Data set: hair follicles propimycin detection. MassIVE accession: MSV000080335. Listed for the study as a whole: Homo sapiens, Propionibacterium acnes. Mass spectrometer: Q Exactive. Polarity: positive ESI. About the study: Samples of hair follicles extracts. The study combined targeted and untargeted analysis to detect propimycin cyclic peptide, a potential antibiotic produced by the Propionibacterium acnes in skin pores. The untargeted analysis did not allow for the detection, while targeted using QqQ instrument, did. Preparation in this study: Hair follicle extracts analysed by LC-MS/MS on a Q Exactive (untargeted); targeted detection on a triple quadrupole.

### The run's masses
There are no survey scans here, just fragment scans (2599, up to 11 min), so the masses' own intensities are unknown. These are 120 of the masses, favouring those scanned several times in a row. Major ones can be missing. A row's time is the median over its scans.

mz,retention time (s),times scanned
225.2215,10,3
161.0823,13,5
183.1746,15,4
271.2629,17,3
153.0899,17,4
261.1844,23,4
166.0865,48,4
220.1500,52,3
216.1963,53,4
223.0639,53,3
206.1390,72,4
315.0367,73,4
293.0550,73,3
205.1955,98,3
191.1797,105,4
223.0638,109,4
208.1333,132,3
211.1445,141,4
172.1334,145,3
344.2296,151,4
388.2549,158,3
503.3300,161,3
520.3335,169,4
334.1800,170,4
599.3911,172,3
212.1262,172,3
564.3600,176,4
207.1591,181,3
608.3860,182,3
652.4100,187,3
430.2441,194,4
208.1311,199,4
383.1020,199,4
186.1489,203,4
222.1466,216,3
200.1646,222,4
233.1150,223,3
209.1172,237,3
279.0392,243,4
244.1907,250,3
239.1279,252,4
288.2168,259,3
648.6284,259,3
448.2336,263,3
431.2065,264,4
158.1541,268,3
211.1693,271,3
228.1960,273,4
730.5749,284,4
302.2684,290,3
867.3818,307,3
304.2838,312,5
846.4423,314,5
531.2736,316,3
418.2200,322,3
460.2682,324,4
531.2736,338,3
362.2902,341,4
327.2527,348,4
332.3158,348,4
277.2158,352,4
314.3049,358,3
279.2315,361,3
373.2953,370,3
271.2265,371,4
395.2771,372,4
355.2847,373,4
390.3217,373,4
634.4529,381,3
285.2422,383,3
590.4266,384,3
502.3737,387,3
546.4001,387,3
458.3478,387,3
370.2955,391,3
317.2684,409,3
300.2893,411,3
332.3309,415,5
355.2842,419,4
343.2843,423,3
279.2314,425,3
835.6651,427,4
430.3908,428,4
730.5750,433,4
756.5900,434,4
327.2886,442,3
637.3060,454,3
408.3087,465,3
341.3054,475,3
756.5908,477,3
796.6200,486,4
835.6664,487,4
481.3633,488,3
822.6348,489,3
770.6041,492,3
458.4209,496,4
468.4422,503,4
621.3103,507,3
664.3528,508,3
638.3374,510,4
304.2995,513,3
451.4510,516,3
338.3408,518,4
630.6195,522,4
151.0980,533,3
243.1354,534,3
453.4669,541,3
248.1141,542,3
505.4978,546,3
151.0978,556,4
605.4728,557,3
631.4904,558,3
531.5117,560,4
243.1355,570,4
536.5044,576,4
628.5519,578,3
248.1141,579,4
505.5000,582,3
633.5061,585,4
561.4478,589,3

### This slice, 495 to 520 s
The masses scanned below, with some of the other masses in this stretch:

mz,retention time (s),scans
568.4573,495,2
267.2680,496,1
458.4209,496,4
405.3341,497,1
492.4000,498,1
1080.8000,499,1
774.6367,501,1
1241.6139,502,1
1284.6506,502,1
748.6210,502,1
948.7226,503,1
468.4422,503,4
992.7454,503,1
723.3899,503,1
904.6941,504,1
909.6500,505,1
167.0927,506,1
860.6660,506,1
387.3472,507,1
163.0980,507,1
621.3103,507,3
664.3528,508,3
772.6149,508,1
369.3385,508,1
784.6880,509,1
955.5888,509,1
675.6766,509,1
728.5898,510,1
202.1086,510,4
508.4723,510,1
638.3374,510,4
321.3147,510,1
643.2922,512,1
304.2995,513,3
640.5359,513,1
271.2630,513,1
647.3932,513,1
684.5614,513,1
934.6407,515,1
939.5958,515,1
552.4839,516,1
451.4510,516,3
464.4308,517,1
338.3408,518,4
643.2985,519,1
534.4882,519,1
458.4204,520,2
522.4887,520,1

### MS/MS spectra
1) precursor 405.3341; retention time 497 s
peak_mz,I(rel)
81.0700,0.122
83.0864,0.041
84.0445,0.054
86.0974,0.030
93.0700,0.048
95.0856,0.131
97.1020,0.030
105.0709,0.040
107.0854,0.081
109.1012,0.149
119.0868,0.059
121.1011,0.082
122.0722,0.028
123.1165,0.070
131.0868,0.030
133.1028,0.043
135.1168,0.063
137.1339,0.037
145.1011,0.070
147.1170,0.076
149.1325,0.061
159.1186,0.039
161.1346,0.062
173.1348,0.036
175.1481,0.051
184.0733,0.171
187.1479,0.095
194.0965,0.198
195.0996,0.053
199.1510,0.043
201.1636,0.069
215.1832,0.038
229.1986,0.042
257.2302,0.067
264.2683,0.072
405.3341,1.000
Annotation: Small ions: 149.1325 C11H17+, 147.1170 C11H15+, 145.1011 C11H13+, 109.1012 C8H13+, 107.0854 C8H11+, 105.0709 C8H9+, 97.1020 C7H13+, 95.0856 C7H11+, 93.0700 C7H9+, 86.0974 C5H12N+, 84.0445 C4H6NO+, 83.0864 C6H11+, 81.0700 C6H9+.

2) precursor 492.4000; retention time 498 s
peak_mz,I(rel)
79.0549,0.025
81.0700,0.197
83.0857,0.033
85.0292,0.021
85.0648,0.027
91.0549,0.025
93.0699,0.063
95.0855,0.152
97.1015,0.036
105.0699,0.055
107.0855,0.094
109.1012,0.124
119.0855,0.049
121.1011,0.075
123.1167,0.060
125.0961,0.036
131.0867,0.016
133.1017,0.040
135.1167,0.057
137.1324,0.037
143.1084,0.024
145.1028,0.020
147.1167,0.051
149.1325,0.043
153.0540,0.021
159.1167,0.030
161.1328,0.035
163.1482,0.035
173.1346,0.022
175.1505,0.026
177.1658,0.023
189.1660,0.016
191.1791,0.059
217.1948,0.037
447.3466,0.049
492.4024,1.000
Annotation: Small ions: 163.1482 C12H19+, 161.1328 C12H17+, 159.1167 C12H15+, 149.1325 C11H17+, 147.1167 C11H15+, 137.1324 C10H17+, 133.1017 C10H13+, 119.0855 C9H11+, 109.1012 C8H13+, 107.0855 C8H11+, 105.0699 C8H9+, 97.1015 C7H13+, 95.0855 C7H11+, 93.0699 C7H9+, 91.0549 C7H7+, 85.0292 C4H5O2+, 83.0857 C6H11+, 81.0700 C6H9+, 79.0549 C6H7+.

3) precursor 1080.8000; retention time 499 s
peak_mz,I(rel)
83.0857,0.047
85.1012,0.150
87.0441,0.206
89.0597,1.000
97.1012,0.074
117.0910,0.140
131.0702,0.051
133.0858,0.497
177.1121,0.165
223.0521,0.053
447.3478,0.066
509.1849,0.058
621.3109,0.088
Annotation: Likely formula C54H110O19 ([M+NH4]+, ion C54H114NO19+). Estimated probability 0.85. Class: Organooxygen compounds.
Chance of each structure for C54H110O19 [M+NH4]+: CCCCCCCCCCCCCCCCCCOCCOCCOCCOCCOCCOCCOCCOCCOCCOCCOCCOCCOCCOCCOCCOCCOCCOCCO 0.48; not listed 0.52
Peak formulas, by exact mass: 83.0857 C6H11+; 85.1012 C6H13+; 87.0441 C4H7O2+; 89.0597 C4H9O2+; 97.1012 C7H13+; 117.0910 C6H13O2+; 131.0702 C6H11O3+; 133.0858 C6H13O3+; 177.1121 C8H17O4+; 447.3478 C28H47O4+; 509.1849 C21H33O14+

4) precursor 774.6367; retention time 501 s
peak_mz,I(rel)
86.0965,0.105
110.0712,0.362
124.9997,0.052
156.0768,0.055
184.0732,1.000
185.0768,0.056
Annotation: ether phosphatidylcholine; PC O-36:1; C44H88NO7P; [M+H]+.
Peak formulas, by exact mass: 86.0965 C5H12N+; 124.9997 C2H6O4P+; 184.0732 C5H15NO4P+

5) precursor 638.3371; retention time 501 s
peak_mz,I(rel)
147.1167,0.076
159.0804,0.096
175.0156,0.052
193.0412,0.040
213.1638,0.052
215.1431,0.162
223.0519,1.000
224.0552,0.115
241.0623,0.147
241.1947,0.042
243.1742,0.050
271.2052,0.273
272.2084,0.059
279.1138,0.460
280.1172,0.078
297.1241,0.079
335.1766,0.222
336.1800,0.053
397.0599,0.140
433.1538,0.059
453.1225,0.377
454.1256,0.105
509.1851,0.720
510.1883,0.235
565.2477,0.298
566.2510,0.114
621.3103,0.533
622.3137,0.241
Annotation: [M+NH4]+ of C33H50O7P2; best candidate, uncertain: CC(C)(C)c1ccc(OP2OCC3(CO2)COP(=O)(Oc2ccc(C(C)(C)C)cc2C(C)(C)C)OC3)c(C(C)(C)C)c1. Estimated probability 0.55.
Chance of each structure for C33H50O7P2 [M+NH4]+: CC(C)(C)c1ccc(OP2OCC3(CO2)COP(=O)(Oc2ccc(C(C)(C)C)cc2C(C)(C)C)OC3)c(C(C)(C)C)c1 0.55; not listed 0.45
Peak formulas, by exact mass: 147.1167 C11H15+; 159.0804 C11H11O+; 175.0156 C6H8O4P+; 213.1638 C16H21+; 215.1431 C15H19O+; 223.0519 C11H12O3P+; 241.0623 C11H14O4P+; 241.1947 C18H25+; 243.1742 C17H23O+; 271.2052 C19H27O+; 297.1241 C15H22O4P+; 397.0599 C17H19O7P2+; 433.1538 C19H31O7P2+; 453.1225 C21H27O7P2+; 509.1851 C25H35O7P2+; 565.2477 C29H43O7P2+ (C4H11N lost); 621.3103 C33H51O7P2+ (NH3 lost)

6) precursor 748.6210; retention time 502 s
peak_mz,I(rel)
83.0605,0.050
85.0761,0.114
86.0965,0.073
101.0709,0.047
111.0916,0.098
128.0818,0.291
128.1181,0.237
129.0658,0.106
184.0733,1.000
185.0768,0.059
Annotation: ether phosphatidylcholine; PC O-34:0; C42H86NO7P; [M+H]+. Sum composition; the individual chains are not resolved.
Peak formulas, by exact mass: 86.0965 C5H12N+; 184.0733 C5H15NO4P+

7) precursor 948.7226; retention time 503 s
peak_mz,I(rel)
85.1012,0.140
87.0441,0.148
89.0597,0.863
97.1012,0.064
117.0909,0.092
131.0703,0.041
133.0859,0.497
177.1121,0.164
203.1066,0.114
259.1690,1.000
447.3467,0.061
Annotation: Likely formula C48H98O16 ([M+NH4]+, ion C48H102NO16+). This scan alone may not settle the call. Estimated probability 0.82.
Chance of each structure for C48H98O16 [M+NH4]+: CCCCCCCCCCCCCCCCCCOCCOCCOCCOCCOCCOCCOCCOCCOCCOCCOCCOCCOCCOCCOCCO 0.39; not listed 0.61
Peak formulas, by exact mass: 85.1012 C6H13+; 87.0441 C4H7O2+; 89.0597 C4H9O2+; 97.1012 C7H13+; 117.0909 C6H13O2+; 131.0703 C6H11O3+; 133.0859 C6H13O3+; 177.1121 C8H17O4+; 203.1066 C13H15O2+; 259.1690 C17H23O2+; 447.3467 C28H47O4+

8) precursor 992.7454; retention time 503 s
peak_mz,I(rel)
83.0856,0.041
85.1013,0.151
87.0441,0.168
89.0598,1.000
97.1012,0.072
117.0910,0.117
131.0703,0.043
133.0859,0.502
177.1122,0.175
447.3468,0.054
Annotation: Tentatively CCCCCCCCCCCCCCCCCCOCCOCCOCCOCCOCCOCCOCCOCCOCCOCCOCCOCCOCCOCCOCCOCCO or a related isomer (C50H102O17, [M+NH4]+). Estimated probability 0.53.
Peak formulas, by exact mass: 83.0856 C6H11+; 85.1013 C6H13+; 87.0441 C4H7O2+; 89.0598 C4H9O2+; 97.1012 C7H13+; 117.0910 C6H13O2+; 131.0703 C6H11O3+; 133.0859 C6H13O3+; 177.1122 C8H17O4+; 447.3468 C28H47O4+

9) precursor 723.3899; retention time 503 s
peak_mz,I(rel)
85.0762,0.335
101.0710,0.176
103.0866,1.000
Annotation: Small ions: 103.0866 C4H11N2O+, 101.0710 C4H9N2O+, 85.0762 C4H9N2+.

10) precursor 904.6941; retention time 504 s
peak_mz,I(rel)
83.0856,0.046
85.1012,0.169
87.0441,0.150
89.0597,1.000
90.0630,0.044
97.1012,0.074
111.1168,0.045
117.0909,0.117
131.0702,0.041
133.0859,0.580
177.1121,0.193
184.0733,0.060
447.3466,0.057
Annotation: Likely formula C46H94O15 ([M+NH4]+, ion C46H98NO15+). Estimated probability 0.88. Class: Organooxygen compounds.
Chance of each structure for C46H94O15 [M+NH4]+: CCCCCCCCCCCCCCCCCCOCCOCCOCCOCCOCCOCCOCCOCCOCCOCCOCCOCCOCCOCCO 0.48; not listed 0.52
Peak formulas, by exact mass: 83.0856 C6H11+; 85.1012 C6H13+; 87.0441 C4H7O2+; 89.0597 C4H9O2+; 97.1012 C7H13+; 111.1168 C8H15+; 117.0909 C6H13O2+; 131.0702 C6H11O3+; 133.0859 C6H13O3+; 177.1121 C8H17O4+; 447.3466 C28H47O4+

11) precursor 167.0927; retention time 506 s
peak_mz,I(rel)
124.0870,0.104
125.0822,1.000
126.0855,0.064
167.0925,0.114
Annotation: Likely formula C7H10N4O ([M+H]+, ion C7H11N4O+). Estimated probability 0.95. Class: Organonitrogen compounds.
Chance of each structure for C7H10N4O [M+H]+: CC(=O)Nc1nc(C)nc(C)n1 (in silico) 0.06; CC(=O)Nc1nnc(C)c(C)n1 (in silico) 0.05; N-[6-(methylamino)pyrimidin-4-yl]acetamide, CNc1cc(NC(C)=O)ncn1 0.04; not listed 0.85
Peak formulas, by exact mass: 124.0870 C6H10N3+ (HNCO lost); 125.0822 C5H9N4+ (C2H2O lost); 167.0925 C7H11N4O+ (precursor)

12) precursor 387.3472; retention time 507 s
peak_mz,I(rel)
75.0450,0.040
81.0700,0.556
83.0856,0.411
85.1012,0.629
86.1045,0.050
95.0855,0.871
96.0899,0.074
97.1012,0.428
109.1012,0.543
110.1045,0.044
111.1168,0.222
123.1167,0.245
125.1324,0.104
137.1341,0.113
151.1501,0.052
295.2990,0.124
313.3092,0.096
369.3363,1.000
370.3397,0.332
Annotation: A weak lead: MG 20:0, C23H46O4, [M+H]+. Estimated probability 0.62.
Peak formulas, by exact mass: 75.0450 C3H7O2+; 81.0700 C6H9+; 83.0856 C6H11+; 85.1012 C6H13+; 95.0855 C7H11+; 97.1012 C7H13+; 109.1012 C8H13+; 111.1168 C8H15+; 125.1324 C9H17+; 295.2990 C20H39O+ (C3H8O3 lost); 313.3092 C20H41O2+ (C3H6O2 lost); 369.3363 C23H45O3+ (H2O lost)

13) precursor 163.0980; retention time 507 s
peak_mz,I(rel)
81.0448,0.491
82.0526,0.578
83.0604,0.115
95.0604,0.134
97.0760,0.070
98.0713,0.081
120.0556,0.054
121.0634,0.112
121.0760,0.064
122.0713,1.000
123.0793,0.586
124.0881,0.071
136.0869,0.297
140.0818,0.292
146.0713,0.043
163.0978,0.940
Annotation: The ion is C8H11N4+. Estimated probability 1.00.
Peak formulas, by exact mass: 81.0448 C4H5N2+ (C4H6N2 lost); 83.0604 C4H7N2+ (C4H4N2 lost); 95.0604 C5H7N2+ (C3H4N2 lost); 97.0760 C5H9N2+ (C3H2N2 lost); 98.0713 C4H8N3+ (C4H3N lost); 120.0556 C6H6N3+ (C2H5N lost); 121.0634 C6H7N3+•; 121.0760 C7H9N2+ (CH2N2 lost); 122.0713 C6H8N3+ (C2H3N lost); 123.0793 C6H9N3+•; 136.0869 C7H10N3+ (HCN lost); 146.0713 C8H8N3+ (NH3 lost); 163.0978 C8H11N4+ (precursor)

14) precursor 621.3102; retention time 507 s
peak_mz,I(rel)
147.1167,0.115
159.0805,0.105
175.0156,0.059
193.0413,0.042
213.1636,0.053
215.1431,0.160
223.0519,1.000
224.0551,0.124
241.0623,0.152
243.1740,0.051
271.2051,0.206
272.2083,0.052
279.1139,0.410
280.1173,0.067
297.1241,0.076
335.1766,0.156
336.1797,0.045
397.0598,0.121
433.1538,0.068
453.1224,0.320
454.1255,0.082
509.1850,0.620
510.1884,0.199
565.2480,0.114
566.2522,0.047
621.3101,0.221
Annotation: Appears at about the same time as scan 5, and together they fit one molecule, C33H50O7P2, as [M+NH4]+ there and [M+H]+ here. So this ion is probably C33H51O7P2+.
Peak formulas, by exact mass: 147.1167 C11H15+; 159.0805 C11H11O+; 175.0156 C6H8O4P+; 213.1636 C16H21+; 215.1431 C15H19O+; 223.0519 C11H12O3P+; 241.0623 C11H14O4P+; 243.1740 C17H23O+; 271.2051 C19H27O+; 297.1241 C15H22O4P+; 397.0598 C17H19O7P2+; 433.1538 C19H31O7P2+; 453.1224 C21H27O7P2+; 509.1850 C25H35O7P2+; 565.2480 C29H43O7P2+ (C4H8 lost); 621.3101 C33H51O7P2+ (precursor)

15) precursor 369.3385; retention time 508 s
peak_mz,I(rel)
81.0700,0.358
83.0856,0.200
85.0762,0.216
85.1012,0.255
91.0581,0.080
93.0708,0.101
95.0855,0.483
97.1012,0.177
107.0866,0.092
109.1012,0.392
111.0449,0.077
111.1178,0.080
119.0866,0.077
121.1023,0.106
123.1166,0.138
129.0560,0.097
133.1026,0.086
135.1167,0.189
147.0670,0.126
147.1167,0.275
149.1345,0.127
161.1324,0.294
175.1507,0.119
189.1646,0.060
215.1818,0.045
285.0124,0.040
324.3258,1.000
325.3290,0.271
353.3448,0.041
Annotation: Appears at about the same time as scan 12, and together they fit one molecule, C23H46O4, as [M+H]+ there and [M+H-H2O]+ here. Going by this scan only: Small ions: 161.1324 C12H17+, 147.1167 C11H15+, 111.1178 C8H15+, 111.0449 C6H7O2+, 109.1012 C8H13+, 97.1012 C7H13+, 95.0855 C7H11+, 93.0708 C7H9+, 85.1012 C6H13+, 85.0762 C4H9N2+, 83.0856 C6H11+, 81.0700 C6H9+.

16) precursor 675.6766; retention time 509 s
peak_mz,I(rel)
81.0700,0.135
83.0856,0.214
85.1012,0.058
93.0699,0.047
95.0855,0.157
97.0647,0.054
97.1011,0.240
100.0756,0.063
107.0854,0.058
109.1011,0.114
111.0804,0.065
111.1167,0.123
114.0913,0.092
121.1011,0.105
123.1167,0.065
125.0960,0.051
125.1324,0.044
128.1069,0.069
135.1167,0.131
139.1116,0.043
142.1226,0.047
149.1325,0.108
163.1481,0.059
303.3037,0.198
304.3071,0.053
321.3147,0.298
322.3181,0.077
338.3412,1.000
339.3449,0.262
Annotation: A weak lead: FA 22:1 amide, C22H43NO, [2M+H]+. This ion alone may not settle the call. Estimated probability 0.87.
Peak formulas, by exact mass: 81.0700 C6H9+; 83.0856 C6H11+; 85.1012 C6H13+; 93.0699 C7H9+; 95.0855 C7H11+; 97.0647 C6H9O+; 97.1011 C7H13+; 100.0756 C5H10NO+; 107.0854 C8H11+; 109.1011 C8H13+; 111.0804 C7H11O+; 111.1167 C8H15+; 114.0913 C6H12NO+; 125.0960 C8H13O+; 125.1324 C9H17+; 128.1069 C7H14NO+; 139.1116 C9H15O+; 142.1226 C8H16NO+; 149.1325 C11H17+; 163.1481 C12H19+; 303.3037 C22H39+; 321.3147 C22H41O+; 338.3412 C22H44NO+

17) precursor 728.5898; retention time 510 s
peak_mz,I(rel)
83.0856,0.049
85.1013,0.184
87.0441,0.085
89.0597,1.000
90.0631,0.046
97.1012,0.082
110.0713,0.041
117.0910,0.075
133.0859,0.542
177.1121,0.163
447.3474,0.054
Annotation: Tentatively CCCCCCCCCCCCCCCCCCOCCOCCOCCOCCOCCOCCOCCOCCOCCOCCO or a related isomer (C38H78O11, [M+NH4]+). Estimated probability 0.53. Class: Organooxygen compounds.
Peak formulas, by exact mass: 83.0856 C6H11+; 85.1013 C6H13+; 87.0441 C4H7O2+; 97.1012 C7H13+; 117.0910 C6H13O2+

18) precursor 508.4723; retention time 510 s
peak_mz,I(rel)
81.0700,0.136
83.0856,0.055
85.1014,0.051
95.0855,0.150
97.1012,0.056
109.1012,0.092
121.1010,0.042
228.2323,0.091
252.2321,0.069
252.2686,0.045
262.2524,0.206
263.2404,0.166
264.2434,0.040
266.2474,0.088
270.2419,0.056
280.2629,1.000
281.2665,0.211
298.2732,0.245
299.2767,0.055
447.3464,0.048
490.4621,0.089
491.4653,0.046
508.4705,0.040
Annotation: Likely formula C32H63NO4 ([M+H-H2O]+, ion C32H62NO3+). Estimated probability 0.92.
Peak formulas, by exact mass: 81.0700 C6H9+; 83.0856 C6H11+; 85.1014 C6H13+; 95.0855 C7H11+; 97.1012 C7H13+; 109.1012 C8H13+; 228.2323 C14H30NO+; 252.2321 C16H30NO+; 252.2686 C17H34N+; 262.2524 C18H32N+; 266.2474 C17H32NO+; 270.2419 C16H32NO2+; 280.2629 C18H34NO+; 298.2732 C18H36NO2+; 490.4621 C32H60NO2+ (H2O lost); 508.4705 C32H62NO3+ (precursor)

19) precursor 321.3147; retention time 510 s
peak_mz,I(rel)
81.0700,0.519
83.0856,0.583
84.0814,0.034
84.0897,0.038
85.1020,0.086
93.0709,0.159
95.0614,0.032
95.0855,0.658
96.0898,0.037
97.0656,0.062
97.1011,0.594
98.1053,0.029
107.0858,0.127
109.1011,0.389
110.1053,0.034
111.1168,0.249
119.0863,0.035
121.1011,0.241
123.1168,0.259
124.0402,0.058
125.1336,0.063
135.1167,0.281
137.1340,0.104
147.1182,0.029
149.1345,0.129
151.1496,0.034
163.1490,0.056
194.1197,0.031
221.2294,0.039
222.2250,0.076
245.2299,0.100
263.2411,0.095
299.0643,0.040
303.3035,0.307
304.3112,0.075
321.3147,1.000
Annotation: Comes out with scan 16, and the two masses fit one molecule, C22H43NO, as [2M+H]+ there and [M+H-NH3]+ here. That would make the ion C22H41O+.
Peak formulas, by exact mass: 81.0700 C6H9+; 83.0856 C6H11+; 85.1020 C6H13+; 93.0709 C7H9+; 95.0855 C7H11+; 97.0656 C6H9O+; 97.1011 C7H13+; 107.0858 C8H11+; 109.1011 C8H13+; 111.1168 C8H15+; 119.0863 C9H11+; 163.1490 C12H19+; 303.3035 C22H39+ (H2O lost); 321.3147 C22H41O+ (precursor)

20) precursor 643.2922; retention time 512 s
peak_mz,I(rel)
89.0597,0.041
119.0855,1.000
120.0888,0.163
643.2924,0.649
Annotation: Comes out with scan 5, and together they fit one molecule, C33H50O7P2, as [M+NH4]+ there and [M+Na]+ here. [M+Na]+ of C33H50O7P2; best candidate, uncertain: CC(C)(C)c1ccc(OP2OCC3(CO2)COP(=O)(Oc2ccc(C(C)(C)C)cc2C(C)(C)C)OC3)c(C(C)(C)C)c1. This ion alone may not settle the call. Estimated probability 0.50.
Peak formulas, by exact mass: 119.0855 C9H11+; 643.2924 C33H50NaO7P2+ (precursor)

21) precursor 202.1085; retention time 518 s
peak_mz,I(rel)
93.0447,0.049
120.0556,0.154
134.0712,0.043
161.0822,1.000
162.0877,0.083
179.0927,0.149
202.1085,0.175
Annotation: The ion is C10H12N5+. Estimated probability 0.99.
Peak formulas, by exact mass: 93.0447 C5H5N2+; 120.0556 C6H6N3+ (C4H6N2 lost); 134.0712 C7H8N3+ (C3H4N2 lost); 161.0822 C8H9N4+ (C2H3N lost); 202.1085 C10H12N5+ (precursor)

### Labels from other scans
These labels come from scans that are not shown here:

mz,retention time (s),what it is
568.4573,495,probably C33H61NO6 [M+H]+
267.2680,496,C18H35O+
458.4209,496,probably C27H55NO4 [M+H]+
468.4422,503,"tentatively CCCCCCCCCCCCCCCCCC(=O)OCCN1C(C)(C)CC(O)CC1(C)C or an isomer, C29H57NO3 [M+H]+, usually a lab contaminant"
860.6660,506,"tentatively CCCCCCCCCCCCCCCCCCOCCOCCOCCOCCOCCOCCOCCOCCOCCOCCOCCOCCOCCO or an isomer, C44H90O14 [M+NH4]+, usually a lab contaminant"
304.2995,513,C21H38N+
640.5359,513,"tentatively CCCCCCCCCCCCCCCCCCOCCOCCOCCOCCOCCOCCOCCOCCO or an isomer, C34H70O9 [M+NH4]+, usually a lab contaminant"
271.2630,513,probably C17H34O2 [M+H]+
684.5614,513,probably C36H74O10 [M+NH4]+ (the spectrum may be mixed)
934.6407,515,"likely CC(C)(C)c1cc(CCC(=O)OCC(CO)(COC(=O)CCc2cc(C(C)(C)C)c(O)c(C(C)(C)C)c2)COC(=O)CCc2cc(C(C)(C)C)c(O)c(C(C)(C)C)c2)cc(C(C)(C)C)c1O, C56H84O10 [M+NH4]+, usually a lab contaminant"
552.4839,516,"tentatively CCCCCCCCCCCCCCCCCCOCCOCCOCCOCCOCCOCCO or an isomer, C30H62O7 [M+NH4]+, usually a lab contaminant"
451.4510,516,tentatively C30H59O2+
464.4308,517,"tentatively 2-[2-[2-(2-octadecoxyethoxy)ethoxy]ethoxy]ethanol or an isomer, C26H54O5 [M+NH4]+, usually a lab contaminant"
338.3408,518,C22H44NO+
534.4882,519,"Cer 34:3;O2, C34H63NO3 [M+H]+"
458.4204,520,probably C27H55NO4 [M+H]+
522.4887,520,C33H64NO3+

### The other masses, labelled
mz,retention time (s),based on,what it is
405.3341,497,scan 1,unlabelled
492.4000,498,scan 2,unlabelled
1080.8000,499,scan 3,probably C54H110O19 [M+NH4]+
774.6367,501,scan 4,"PC O-36:1, C44H88NO7P [M+H]+"
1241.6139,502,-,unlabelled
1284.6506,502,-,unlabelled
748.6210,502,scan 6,"PC O-34:0, C42H86NO7P [M+H]+"
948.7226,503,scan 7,probably C48H98O16 [M+NH4]+
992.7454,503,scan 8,"tentatively CCCCCCCCCCCCCCCCCCOCCOCCOCCOCCOCCOCCOCCOCCOCCOCCOCCOCCOCCOCCOCCOCCO or an isomer, C50H102O17 [M+NH4]+, usually a lab contaminant"
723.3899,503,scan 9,unlabelled
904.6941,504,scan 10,probably C46H94O15 [M+NH4]+
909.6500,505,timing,probably [M+Na]+ of the molecule that gives 904.6941 (C46H94O15)
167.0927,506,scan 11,probably C7H10N4O [M+H]+
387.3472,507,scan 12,"tentatively MG 20:0, C23H46O4 [M+H]+"
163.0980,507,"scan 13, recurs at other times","C8H11N4+ (perhaps background, or a peak's tail)"
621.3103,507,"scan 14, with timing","probably [M+H]+ of the molecule that gives 638.3374 (C33H50O7P2), usually a lab contaminant"
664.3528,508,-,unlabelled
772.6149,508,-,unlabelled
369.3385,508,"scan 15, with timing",probably [M+H-H2O]+ of the molecule that gives 387.3472 (tentatively MG 20:0)
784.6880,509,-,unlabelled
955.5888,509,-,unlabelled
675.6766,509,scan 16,"tentatively FA 22:1 amide, C22H43NO [2M+H]+, usually a lab contaminant"
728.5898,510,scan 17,"tentatively CCCCCCCCCCCCCCCCCCOCCOCCOCCOCCOCCOCCOCCOCCOCCOCCO or an isomer, C38H78O11 [M+NH4]+, usually a lab contaminant"
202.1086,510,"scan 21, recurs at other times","C10H12N5+ (perhaps background, or a peak's tail)"
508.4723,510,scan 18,probably C32H63NO4 [M+H-H2O]+
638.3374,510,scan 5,"tentatively CC(C)(C)c1ccc(OP2OCC3(CO2)COP(=O)(Oc2ccc(C(C)(C)C)cc2C(C)(C)C)OC3)c(C(C)(C)C)c1, C33H50O7P2 [M+NH4]+, usually a lab contaminant"
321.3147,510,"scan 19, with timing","probably [M+H-NH3]+ of the molecule that gives 675.6766 (tentatively FA 22:1 amide), usually a lab contaminant"
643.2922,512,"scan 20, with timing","probably [M+Na]+ of the molecule that gives 638.3374 (C33H50O7P2), usually a lab contaminant"
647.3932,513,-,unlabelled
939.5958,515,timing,"probably [M+Na]+ of the molecule that gives 934.6407 (C56H84O10), usually a lab contaminant"
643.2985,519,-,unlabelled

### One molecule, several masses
- At 504 s, 2 masses probably come from one molecule, C46H94O15: 904.6941 [M+NH4]+ and 909.6500 [M+Na]+.
- At 507 s, 2 masses probably come from one molecule, tentatively MG 20:0 (C23H46O4): 387.3472 [M+H]+ and 369.3385 [M+H-H2O]+.
- At 509 s, 2 masses probably come from one molecule, tentatively FA 22:1 amide (C22H43NO), usually a lab contaminant: 675.6766 [2M+H]+ and 321.3147 [M+H-NH3]+.
- At 510 s, 3 masses probably come from one molecule, tentatively CC(C)(C)c1ccc(OP2OCC3(CO2)COP(=O)(Oc2ccc(C(C)(C)C)cc2C(C)(C)C)OC3)c(C(C)(C)C)c1 (C33H50O7P2), usually a lab contaminant: 638.3374 [M+NH4]+, 621.3103 [M+H]+ and 643.2922 [M+Na]+.
- At 515 s, 2 masses probably come from one molecule, likely CC(C)(C)c1cc(CCC(=O)OCC(CO)(COC(=O)CCc2cc(C(C)(C)C)c(O)c(C(C)(C)C)c2)COC(=O)CCc2cc(C(C)(C)C)c(O)c(C(C)(C)C)c2)cc(C(C)(C)C)c1O (C56H84O10), usually a lab contaminant: 934.6407 [M+NH4]+ and 939.5958 [M+Na]+.